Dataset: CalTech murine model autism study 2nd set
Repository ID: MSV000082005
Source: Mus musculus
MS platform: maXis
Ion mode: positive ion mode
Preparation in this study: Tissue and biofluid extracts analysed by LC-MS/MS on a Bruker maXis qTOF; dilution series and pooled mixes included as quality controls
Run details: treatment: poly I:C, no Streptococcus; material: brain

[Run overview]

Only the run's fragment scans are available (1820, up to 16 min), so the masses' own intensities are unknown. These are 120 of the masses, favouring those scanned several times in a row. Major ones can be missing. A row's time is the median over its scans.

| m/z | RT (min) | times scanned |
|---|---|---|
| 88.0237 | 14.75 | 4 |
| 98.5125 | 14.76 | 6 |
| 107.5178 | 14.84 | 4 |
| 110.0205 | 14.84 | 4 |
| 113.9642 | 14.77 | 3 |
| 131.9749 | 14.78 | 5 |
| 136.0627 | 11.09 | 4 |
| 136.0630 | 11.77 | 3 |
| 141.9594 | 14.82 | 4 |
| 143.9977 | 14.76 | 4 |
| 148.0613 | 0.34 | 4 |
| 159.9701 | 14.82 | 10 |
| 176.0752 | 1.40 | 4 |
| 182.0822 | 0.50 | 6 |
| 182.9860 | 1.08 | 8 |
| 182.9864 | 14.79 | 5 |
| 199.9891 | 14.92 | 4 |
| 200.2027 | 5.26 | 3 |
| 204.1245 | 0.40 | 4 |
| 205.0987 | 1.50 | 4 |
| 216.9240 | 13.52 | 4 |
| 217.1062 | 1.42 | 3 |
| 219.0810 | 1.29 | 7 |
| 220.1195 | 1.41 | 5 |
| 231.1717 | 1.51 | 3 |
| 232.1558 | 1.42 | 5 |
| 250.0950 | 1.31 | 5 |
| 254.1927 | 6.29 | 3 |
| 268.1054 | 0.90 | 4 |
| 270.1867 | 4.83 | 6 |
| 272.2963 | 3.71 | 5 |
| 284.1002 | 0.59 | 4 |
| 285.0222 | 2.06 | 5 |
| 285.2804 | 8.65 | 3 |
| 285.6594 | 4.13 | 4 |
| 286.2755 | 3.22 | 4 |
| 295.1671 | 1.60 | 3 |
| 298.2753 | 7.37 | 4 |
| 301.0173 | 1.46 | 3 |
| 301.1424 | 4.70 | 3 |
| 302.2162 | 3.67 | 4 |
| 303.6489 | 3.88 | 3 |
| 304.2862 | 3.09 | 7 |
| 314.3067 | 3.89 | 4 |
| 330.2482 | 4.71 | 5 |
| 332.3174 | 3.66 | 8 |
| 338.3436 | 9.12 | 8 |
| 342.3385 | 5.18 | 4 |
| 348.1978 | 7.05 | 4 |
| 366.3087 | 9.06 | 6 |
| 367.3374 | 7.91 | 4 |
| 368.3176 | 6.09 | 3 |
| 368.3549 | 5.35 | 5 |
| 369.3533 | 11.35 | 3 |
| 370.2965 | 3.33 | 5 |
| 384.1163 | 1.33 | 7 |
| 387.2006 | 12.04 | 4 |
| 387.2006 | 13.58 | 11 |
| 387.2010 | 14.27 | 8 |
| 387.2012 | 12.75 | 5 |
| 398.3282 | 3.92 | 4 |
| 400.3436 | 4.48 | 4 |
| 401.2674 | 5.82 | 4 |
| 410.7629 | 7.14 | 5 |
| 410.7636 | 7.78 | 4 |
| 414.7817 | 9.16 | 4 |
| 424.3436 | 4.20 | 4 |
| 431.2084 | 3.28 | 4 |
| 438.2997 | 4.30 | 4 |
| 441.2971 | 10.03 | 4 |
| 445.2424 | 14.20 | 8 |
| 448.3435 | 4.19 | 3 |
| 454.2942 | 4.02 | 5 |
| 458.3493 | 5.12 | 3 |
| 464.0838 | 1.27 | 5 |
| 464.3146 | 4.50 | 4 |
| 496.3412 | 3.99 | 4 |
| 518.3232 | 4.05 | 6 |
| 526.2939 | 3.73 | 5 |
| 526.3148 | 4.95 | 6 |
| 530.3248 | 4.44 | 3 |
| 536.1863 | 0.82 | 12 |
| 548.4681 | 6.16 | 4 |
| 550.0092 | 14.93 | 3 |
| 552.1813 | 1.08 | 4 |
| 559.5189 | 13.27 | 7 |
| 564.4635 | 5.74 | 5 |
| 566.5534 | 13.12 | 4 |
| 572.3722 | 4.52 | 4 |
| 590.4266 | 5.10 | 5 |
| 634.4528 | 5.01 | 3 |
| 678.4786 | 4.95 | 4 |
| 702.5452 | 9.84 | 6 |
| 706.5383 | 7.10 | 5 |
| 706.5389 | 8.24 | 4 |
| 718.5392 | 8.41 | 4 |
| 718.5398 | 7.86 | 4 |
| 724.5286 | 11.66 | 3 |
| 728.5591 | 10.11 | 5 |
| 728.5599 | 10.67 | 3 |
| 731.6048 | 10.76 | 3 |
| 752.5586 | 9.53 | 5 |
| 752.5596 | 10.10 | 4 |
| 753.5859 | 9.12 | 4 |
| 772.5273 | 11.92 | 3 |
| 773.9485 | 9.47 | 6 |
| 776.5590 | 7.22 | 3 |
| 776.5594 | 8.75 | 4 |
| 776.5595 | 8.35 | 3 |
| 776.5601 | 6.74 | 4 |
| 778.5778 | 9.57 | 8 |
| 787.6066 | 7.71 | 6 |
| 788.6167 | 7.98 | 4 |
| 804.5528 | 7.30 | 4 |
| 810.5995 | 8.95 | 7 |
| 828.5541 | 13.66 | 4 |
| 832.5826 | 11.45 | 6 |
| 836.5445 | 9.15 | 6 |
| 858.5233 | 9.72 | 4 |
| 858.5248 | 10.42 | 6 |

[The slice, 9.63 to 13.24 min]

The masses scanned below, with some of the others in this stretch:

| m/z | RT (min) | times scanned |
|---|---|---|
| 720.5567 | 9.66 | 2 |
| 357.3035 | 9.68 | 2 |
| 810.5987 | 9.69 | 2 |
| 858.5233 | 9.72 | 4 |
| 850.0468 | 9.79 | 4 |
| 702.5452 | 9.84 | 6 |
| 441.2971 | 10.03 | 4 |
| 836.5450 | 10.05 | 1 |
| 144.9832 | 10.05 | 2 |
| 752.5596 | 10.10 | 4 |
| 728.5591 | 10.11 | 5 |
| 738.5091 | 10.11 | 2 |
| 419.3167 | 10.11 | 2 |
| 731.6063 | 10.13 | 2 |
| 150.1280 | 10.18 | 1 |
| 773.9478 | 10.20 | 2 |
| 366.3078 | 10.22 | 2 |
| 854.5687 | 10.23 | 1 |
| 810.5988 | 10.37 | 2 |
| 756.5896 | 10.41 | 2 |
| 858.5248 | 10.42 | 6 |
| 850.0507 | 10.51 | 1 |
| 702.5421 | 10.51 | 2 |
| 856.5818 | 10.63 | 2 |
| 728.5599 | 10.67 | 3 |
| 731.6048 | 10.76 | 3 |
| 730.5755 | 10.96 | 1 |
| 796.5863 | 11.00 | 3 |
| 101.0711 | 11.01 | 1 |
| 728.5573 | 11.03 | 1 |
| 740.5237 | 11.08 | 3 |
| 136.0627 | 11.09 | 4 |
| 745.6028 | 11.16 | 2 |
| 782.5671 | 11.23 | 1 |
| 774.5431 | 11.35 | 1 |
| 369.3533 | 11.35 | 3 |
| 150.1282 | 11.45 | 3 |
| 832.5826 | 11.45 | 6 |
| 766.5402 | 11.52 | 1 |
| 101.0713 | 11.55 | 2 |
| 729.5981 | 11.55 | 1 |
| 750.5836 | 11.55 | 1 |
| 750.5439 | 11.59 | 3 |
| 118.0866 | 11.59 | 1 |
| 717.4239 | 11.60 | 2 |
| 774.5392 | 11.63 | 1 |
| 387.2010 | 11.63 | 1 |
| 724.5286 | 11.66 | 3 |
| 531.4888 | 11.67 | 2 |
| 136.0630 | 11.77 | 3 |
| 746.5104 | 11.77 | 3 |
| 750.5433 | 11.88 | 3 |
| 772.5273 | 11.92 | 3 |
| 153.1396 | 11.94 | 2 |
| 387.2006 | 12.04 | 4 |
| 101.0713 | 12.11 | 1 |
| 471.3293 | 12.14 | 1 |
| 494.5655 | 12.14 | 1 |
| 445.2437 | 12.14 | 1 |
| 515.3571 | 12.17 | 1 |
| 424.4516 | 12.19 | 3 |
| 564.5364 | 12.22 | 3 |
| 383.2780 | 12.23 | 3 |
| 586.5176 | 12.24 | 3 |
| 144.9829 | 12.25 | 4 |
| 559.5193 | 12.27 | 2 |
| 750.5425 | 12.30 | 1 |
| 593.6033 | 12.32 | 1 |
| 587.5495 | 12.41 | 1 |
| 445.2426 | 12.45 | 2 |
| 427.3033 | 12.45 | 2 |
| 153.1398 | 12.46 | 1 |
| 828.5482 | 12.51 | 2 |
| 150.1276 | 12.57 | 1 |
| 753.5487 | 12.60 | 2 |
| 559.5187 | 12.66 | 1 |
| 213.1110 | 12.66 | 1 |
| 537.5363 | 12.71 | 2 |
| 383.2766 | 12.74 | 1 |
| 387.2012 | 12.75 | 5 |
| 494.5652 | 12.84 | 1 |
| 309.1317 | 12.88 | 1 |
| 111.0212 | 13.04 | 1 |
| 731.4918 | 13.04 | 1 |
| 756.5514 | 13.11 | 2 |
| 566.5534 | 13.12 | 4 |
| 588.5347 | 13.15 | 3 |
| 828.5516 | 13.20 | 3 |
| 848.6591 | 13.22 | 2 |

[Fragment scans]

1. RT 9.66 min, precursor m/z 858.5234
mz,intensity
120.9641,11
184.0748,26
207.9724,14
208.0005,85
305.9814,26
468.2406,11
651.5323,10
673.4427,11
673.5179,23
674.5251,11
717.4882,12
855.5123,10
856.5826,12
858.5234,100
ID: Ion formula probably C46H78NNaO10P+. A better scan would help confirm this.

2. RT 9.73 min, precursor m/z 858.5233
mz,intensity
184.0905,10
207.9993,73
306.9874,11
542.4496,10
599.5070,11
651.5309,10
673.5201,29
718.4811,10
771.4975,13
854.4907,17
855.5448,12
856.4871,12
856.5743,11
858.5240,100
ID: Tentatively the lipid PS 40:6 (C46H78NO10P, [M+Na]+). A better scan would help confirm this.
Fragment ions:
- 858.5240: C46H78NNaO10P+ precursor
- 207.9993: C3H8NNaO6P+

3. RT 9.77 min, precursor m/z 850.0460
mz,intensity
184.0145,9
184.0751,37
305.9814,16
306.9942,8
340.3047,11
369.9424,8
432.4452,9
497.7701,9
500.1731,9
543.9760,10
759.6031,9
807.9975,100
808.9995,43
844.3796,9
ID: Losses from the precursor: C3H6 to 807.9975.

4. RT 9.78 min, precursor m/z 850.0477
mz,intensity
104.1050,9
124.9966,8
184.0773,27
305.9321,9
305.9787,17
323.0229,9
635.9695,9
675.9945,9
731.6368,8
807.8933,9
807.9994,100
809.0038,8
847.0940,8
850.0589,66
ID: Losses from the precursor: C3H6 to 807.9994.

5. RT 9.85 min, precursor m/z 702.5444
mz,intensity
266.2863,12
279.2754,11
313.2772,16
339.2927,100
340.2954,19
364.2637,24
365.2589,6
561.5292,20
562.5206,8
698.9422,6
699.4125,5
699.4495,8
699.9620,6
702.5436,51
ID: Ion C39H77NO7P+, likely [M+H]+ of C39H76NO7P; structure open.
Fragment ions:
- 702.5436: C39H77NO7P+ precursor
- 562.5206: C36H68NO3+
- 561.5292: C37H69O3+
- 339.2927: C21H39O3+
- 266.2863: C18H36N+

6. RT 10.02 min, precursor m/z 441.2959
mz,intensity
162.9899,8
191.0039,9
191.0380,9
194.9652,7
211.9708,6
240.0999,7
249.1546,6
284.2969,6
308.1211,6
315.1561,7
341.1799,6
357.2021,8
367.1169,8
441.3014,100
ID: Ion formula probably C26H42NaO4+. This ion alone may not settle the call.

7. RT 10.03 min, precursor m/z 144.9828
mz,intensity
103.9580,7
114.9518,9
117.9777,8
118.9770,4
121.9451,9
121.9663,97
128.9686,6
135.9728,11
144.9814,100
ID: Reads as inorganic or metal-containing ion. A better scan would help confirm this.

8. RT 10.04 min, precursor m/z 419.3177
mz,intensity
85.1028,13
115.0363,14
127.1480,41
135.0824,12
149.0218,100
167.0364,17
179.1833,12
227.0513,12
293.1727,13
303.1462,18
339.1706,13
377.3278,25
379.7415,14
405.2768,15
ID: Ion formula probably C26H43O4+. Some main peaks are unassigned, so the spectrum may be mixed.

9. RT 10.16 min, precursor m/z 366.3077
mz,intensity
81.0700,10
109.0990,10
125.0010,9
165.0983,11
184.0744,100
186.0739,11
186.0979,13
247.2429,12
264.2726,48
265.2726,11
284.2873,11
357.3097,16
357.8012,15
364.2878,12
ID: Low-mass fragments fit 81.0700 C6H9+.

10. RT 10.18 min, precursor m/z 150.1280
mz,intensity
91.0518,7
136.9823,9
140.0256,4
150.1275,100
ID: Ion formula C10H16N+; adduct and structure open.

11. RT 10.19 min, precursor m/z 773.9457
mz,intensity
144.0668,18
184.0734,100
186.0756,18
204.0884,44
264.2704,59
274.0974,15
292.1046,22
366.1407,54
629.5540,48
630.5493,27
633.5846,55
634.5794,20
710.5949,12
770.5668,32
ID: Low-mass fragments fit 144.0668 C6H10NO3+.

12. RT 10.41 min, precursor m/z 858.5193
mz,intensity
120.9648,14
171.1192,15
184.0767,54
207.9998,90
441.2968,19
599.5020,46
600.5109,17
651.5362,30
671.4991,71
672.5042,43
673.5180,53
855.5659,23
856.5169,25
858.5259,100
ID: No annotation.

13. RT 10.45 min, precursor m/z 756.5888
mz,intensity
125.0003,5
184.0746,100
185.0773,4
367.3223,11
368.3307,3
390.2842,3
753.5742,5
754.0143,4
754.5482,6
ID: Ion formula probably C43H83NO7P+. Class: Glycerophospholipids.
Fragment ions:
- 367.3223: C23H43O3+
- 184.0746: C5H15NO4P+
- 125.0003: C2H6O4P+

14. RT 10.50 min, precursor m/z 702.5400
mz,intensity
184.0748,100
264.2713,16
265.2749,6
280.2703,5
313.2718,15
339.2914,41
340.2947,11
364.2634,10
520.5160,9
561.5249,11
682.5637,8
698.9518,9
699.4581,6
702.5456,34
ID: Ion formula probably C39H77NO7P+.
Fragment ions:
- 702.5456: C39H77NO7P+ precursor
- 561.5249: C37H69O3+
- 339.2914: C21H39O3+
- 264.2713: C18H34N+
- 184.0748: C5H15NO4P+

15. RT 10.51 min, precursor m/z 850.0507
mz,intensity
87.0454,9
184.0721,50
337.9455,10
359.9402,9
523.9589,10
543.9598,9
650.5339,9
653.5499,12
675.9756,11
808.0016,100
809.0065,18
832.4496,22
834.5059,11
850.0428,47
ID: Losses from the precursor: C3H6 to 808.0016. Low-mass fragments fit 87.0454 C4H7O2+.

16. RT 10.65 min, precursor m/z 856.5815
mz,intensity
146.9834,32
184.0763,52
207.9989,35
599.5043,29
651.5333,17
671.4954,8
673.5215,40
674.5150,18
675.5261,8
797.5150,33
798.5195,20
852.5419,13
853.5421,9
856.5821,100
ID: Ion formula probably C48H84NNaO8P+. Class: Glycerophospholipids.
Fragment ions:
- 856.5821: C48H84NNaO8P+ precursor
- 798.5195: C45H76NaO8P+•
- 797.5150: C45H75NaO8P+ (loss of C3H9N)
- 207.9989: C3H8NNaO6P+
- 184.0763: C12H10NO+
- 146.9834: C2H5NaO4P+

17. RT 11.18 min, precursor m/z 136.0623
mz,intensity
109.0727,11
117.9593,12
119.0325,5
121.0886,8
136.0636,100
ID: Ion formula probably C5H6N5+.

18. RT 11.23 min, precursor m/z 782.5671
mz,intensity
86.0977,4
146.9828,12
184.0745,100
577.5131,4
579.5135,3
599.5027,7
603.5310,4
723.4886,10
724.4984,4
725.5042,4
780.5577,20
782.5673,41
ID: Ion formula probably C44H81NO8P+. Class: Glycerophospholipids.
Fragment ions:
- 782.5673: C44H81NO8P+ precursor
- 599.5027: C39H67O4+
- 184.0745: C5H15NO4P+
- 86.0977: C5H12N+

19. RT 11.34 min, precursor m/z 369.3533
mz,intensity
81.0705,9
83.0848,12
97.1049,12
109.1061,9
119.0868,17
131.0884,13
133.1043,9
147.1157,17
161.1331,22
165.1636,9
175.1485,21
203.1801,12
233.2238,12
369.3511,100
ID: [M+H-H2O]+ of C27H46O; a weak lead is Cholesterol, CC(C)CCCC(C)C1CCC2C3CC=C4CC(O)CCC4(C)C3CCC12C or something close to it.

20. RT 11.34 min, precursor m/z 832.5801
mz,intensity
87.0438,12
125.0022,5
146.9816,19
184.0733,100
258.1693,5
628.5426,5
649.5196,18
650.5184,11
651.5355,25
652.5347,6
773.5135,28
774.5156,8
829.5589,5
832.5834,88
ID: Ion formula probably C46H84NNaO8P+. Class: Glycerophospholipids.
Fragment ions:
- 832.5834: C46H84NNaO8P+ precursor
- 773.5135: C43H75NaO8P+ (loss of C3H9N)
- 146.9816: C2H5NaO4P+
- 87.0438: C4H7O2+

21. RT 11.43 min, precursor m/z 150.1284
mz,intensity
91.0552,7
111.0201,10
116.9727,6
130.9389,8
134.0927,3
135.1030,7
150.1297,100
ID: Ion formula probably C10H16N+.

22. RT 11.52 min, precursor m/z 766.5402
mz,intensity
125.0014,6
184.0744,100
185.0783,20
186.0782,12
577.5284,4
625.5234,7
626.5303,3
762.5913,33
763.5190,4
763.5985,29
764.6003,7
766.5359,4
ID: Ion formula probably C43H77NO8P+. Class: Glycerophospholipids.
Fragment ions:
- 766.5359: C43H77NO8P+ precursor
- 625.5234: C41H69O4+
- 184.0744: C5H15NO4P+
- 125.0014: C2H6O4P+

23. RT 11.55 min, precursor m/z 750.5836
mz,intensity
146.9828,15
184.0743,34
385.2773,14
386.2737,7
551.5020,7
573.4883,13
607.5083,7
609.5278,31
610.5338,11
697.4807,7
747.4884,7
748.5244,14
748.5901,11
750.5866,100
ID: Unassigned.

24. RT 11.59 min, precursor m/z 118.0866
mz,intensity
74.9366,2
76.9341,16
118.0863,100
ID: Ion formula probably C5H12NO2+. A better scan would help confirm this.

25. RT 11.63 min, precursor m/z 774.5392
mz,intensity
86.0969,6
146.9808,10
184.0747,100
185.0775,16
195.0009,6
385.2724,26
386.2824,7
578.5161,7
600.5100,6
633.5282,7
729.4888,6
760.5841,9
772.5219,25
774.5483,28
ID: Ion formula probably C45H77NO7P+. A better scan would help confirm this.
Fragment ions:
- 774.5483: C45H77NO7P+ precursor
- 729.4888: C43H70O7P+ (loss of C2H7N)
- 633.5282: C43H69O3+
- 600.5100: C35H71NO4P+
- 578.5161: C36H68NO4+
- 386.2824: C21H41NO3P+
- 385.2724: C18H42O6P+
- 184.0747: C5H15NO4P+
- 86.0969: C5H12N+

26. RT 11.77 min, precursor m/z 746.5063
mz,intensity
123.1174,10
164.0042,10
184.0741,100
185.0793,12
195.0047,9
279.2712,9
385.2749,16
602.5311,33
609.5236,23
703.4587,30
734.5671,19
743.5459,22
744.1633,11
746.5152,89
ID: Ion formula probably C41H74NNaO7P+. A better scan would help confirm this.
Fragment ions:
- 746.5152: C41H74NNaO7P+ precursor
- 703.4587: C38H67NNaO7P+•
- 609.5236: C39H70NaO3+
- 279.2712: C19H35O+
- 123.1174: C9H15+

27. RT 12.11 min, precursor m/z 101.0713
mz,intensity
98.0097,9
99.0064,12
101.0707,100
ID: Ion formula probably C4H9N2O+.

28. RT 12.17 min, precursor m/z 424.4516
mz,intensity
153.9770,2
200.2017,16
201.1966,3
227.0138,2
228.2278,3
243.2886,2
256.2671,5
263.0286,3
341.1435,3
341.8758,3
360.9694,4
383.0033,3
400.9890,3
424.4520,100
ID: Ion formula probably C28H58NO+.

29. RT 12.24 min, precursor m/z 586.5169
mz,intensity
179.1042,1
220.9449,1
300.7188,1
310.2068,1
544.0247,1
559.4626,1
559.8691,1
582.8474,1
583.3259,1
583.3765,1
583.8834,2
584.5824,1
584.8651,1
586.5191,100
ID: Ion formula C36H69NNaO3+; adduct and structure open. This ion alone may not settle the call.

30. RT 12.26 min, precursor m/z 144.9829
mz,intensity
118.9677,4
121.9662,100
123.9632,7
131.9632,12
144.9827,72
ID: Reads as inorganic or metal-containing ion.

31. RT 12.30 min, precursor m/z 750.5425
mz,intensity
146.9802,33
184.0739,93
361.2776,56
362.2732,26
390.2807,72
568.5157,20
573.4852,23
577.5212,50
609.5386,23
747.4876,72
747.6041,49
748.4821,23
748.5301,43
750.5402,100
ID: Ion C43H77NO7P+, likely [M+H-H2O]+ of C43H78NO8P; structure open. Class: Glycerophospholipids.
Fragment ions:
- 750.5402: C43H77NO7P+ precursor
- 609.5386: C38H74O3P+
- 577.5212: C37H69O4+
- 362.2732: C22H36NO3+
- 184.0739: C5H15NO4P+

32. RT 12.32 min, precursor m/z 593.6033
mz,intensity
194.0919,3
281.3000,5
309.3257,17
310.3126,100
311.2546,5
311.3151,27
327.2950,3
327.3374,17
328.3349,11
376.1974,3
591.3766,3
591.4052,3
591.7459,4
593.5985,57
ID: Ion formula probably C38H77N2O2+. This spectrum alone may not be enough to confirm it.
Candidates for C38H76N2O2 [M+H]+, with the chance of each:
- 32% CCCCCCCCCCCCCCCCCC(=O)NCCNC(=O)CCCCCCCCCCCCCCCCC
- 68% other
Fragment ions:
- 593.5985: C38H77N2O2+ precursor
- 327.3374: C20H43N2O+
- 310.3126: C20H40NO+
- 309.3257: C20H41N2+

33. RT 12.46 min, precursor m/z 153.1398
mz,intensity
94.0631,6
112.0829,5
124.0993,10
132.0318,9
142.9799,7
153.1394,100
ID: Ion formula probably C9H17N2+. A better scan would help confirm this.

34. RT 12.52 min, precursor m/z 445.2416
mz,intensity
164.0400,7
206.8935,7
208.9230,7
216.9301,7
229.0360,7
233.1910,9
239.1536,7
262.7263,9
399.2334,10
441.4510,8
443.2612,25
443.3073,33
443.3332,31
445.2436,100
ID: Unassigned.

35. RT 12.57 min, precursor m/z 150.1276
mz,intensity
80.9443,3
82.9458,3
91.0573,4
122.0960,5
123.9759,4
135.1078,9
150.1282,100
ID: Ion formula probably C10H16N+. A better scan would help confirm this.

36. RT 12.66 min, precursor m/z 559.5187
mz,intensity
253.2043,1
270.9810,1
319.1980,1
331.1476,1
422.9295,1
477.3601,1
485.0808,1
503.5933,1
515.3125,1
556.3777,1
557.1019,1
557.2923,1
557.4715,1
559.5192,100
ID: Ion formula C34H68N2NaO2+; adduct and structure open. This ion alone may not settle the call.

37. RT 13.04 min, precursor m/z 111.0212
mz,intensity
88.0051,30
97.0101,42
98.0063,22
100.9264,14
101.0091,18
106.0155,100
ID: Ion formula probably C2H8O3P+. A better scan would help confirm this. Some main peaks are unassigned, so the spectrum may be mixed.

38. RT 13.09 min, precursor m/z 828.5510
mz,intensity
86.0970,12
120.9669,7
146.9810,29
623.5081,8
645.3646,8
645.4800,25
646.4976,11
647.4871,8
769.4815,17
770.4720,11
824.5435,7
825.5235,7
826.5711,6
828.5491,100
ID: Ion formula probably C46H80NNaO8P+.

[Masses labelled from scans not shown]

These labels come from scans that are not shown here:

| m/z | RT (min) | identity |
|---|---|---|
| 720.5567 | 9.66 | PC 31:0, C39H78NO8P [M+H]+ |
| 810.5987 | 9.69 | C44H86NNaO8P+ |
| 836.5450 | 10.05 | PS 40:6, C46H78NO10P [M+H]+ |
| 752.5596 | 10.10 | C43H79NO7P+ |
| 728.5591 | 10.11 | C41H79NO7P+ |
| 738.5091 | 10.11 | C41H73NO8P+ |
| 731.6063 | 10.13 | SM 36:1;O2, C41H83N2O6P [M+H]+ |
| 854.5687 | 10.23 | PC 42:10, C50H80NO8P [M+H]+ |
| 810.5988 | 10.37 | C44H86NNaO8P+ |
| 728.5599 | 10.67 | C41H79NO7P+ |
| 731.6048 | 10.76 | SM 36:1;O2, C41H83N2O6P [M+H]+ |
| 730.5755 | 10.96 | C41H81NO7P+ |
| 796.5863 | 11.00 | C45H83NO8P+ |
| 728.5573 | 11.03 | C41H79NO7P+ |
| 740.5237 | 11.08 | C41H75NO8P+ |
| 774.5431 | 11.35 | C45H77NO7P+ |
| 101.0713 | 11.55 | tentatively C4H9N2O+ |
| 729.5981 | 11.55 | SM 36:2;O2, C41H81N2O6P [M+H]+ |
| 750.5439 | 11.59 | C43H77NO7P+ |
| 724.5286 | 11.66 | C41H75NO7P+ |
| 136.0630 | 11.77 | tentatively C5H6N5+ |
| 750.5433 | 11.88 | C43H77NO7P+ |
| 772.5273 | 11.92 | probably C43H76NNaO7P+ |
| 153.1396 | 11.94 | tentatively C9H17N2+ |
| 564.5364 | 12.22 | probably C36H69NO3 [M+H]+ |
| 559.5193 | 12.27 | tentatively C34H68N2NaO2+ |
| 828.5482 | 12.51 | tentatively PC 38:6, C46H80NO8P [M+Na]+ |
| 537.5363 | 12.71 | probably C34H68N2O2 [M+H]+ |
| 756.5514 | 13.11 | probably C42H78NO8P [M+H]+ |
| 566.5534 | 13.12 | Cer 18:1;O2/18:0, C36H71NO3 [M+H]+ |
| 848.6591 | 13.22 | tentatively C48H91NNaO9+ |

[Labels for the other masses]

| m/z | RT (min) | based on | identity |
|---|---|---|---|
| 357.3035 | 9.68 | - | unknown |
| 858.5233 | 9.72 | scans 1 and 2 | tentatively PS 40:6, C46H78NO10P [M+Na]+ |
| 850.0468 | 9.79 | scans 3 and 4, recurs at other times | unknown (perhaps background, or a peak's tail) |
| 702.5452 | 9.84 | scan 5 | probably C39H76NO7P [M+H]+ |
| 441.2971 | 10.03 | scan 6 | tentatively C26H42NaO4+ |
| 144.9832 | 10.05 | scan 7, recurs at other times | probably an inorganic or metal-containing ion (perhaps background, or a peak's tail) |
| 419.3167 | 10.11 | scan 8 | tentatively C26H43O4+ (the spectrum may be mixed) |
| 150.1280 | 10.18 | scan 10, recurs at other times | probably C10H16N+ (perhaps background, or a peak's tail) |
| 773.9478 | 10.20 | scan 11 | unknown |
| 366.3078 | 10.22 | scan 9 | unknown |
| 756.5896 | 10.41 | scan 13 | tentatively C43H83NO7P+ |
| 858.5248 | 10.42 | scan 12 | unknown |
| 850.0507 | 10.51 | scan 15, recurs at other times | unknown (perhaps background, or a peak's tail) |
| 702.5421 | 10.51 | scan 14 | tentatively C39H77NO7P+ |
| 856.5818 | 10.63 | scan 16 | tentatively C48H84NNaO8P+ |
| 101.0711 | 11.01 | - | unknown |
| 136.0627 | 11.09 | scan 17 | tentatively C5H6N5+ |
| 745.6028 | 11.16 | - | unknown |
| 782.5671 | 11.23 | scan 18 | tentatively C44H81NO8P+ |
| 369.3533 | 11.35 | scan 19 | tentatively Cholesterol or an isomer, C27H46O [M+H-H2O]+ |
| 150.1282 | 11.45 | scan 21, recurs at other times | tentatively C10H16N+ (perhaps background, or a peak's tail) |
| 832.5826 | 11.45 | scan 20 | tentatively C46H84NNaO8P+ |
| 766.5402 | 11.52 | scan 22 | tentatively C43H77NO8P+ |
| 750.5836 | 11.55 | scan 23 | unknown |
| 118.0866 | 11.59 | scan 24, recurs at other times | tentatively C5H12NO2+ (perhaps background, or a peak's tail) |
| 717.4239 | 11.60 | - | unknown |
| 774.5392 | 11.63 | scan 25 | tentatively C45H77NO7P+ |
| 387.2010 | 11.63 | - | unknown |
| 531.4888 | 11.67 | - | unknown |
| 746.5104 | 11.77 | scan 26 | tentatively C41H74NNaO7P+ |
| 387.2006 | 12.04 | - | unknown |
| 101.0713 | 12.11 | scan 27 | tentatively C4H9N2O+ |
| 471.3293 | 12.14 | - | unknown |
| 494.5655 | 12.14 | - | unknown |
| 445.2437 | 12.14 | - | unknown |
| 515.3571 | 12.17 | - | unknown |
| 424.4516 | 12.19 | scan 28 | tentatively C28H58NO+ |
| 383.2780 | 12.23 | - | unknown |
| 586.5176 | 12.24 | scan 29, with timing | probably [M+Na]+ of the molecule that gives 564.5364 (C36H69NO3) |
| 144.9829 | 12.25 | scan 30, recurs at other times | probably an inorganic or metal-containing ion (perhaps background, or a peak's tail) |
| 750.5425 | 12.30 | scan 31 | probably C43H78NO8P [M+H-H2O]+ |
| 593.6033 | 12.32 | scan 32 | tentatively C38H77N2O2+ |
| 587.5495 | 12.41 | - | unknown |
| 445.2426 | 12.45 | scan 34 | unknown |
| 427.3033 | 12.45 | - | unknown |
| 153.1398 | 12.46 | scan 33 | tentatively C9H17N2+ |
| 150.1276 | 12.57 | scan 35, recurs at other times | tentatively C10H16N+ (perhaps background, or a peak's tail) |
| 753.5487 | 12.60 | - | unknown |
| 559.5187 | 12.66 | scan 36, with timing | probably [M+Na]+ of the molecule that gives 537.5363 (C34H68N2O2) |
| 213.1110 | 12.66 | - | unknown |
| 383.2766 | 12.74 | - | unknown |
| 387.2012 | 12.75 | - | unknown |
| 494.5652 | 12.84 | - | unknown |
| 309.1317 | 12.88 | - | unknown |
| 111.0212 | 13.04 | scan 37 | tentatively C2H8O3P+ (the spectrum may be mixed) |
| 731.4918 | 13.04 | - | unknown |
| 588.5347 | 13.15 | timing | probably [M+Na]+ of the molecule that gives 566.5534 (Cer 18:1;O2/18:0) |
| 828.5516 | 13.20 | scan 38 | tentatively C46H80NNaO8P+ |

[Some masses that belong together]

- At 12.22 min, 2 masses probably come from one molecule, C36H69NO3: 564.5364 [M+H]+ and 586.5176 [M+Na]+.
- At 12.71 min, 2 masses probably come from one molecule, C34H68N2O2: 537.5363 [M+H]+ and 559.5187 [M+Na]+.
- At 13.12 min, 2 masses probably come from one molecule, Cer 18:1;O2/18:0 (C36H71NO3): 566.5534 [M+H]+ and 588.5347 [M+Na]+.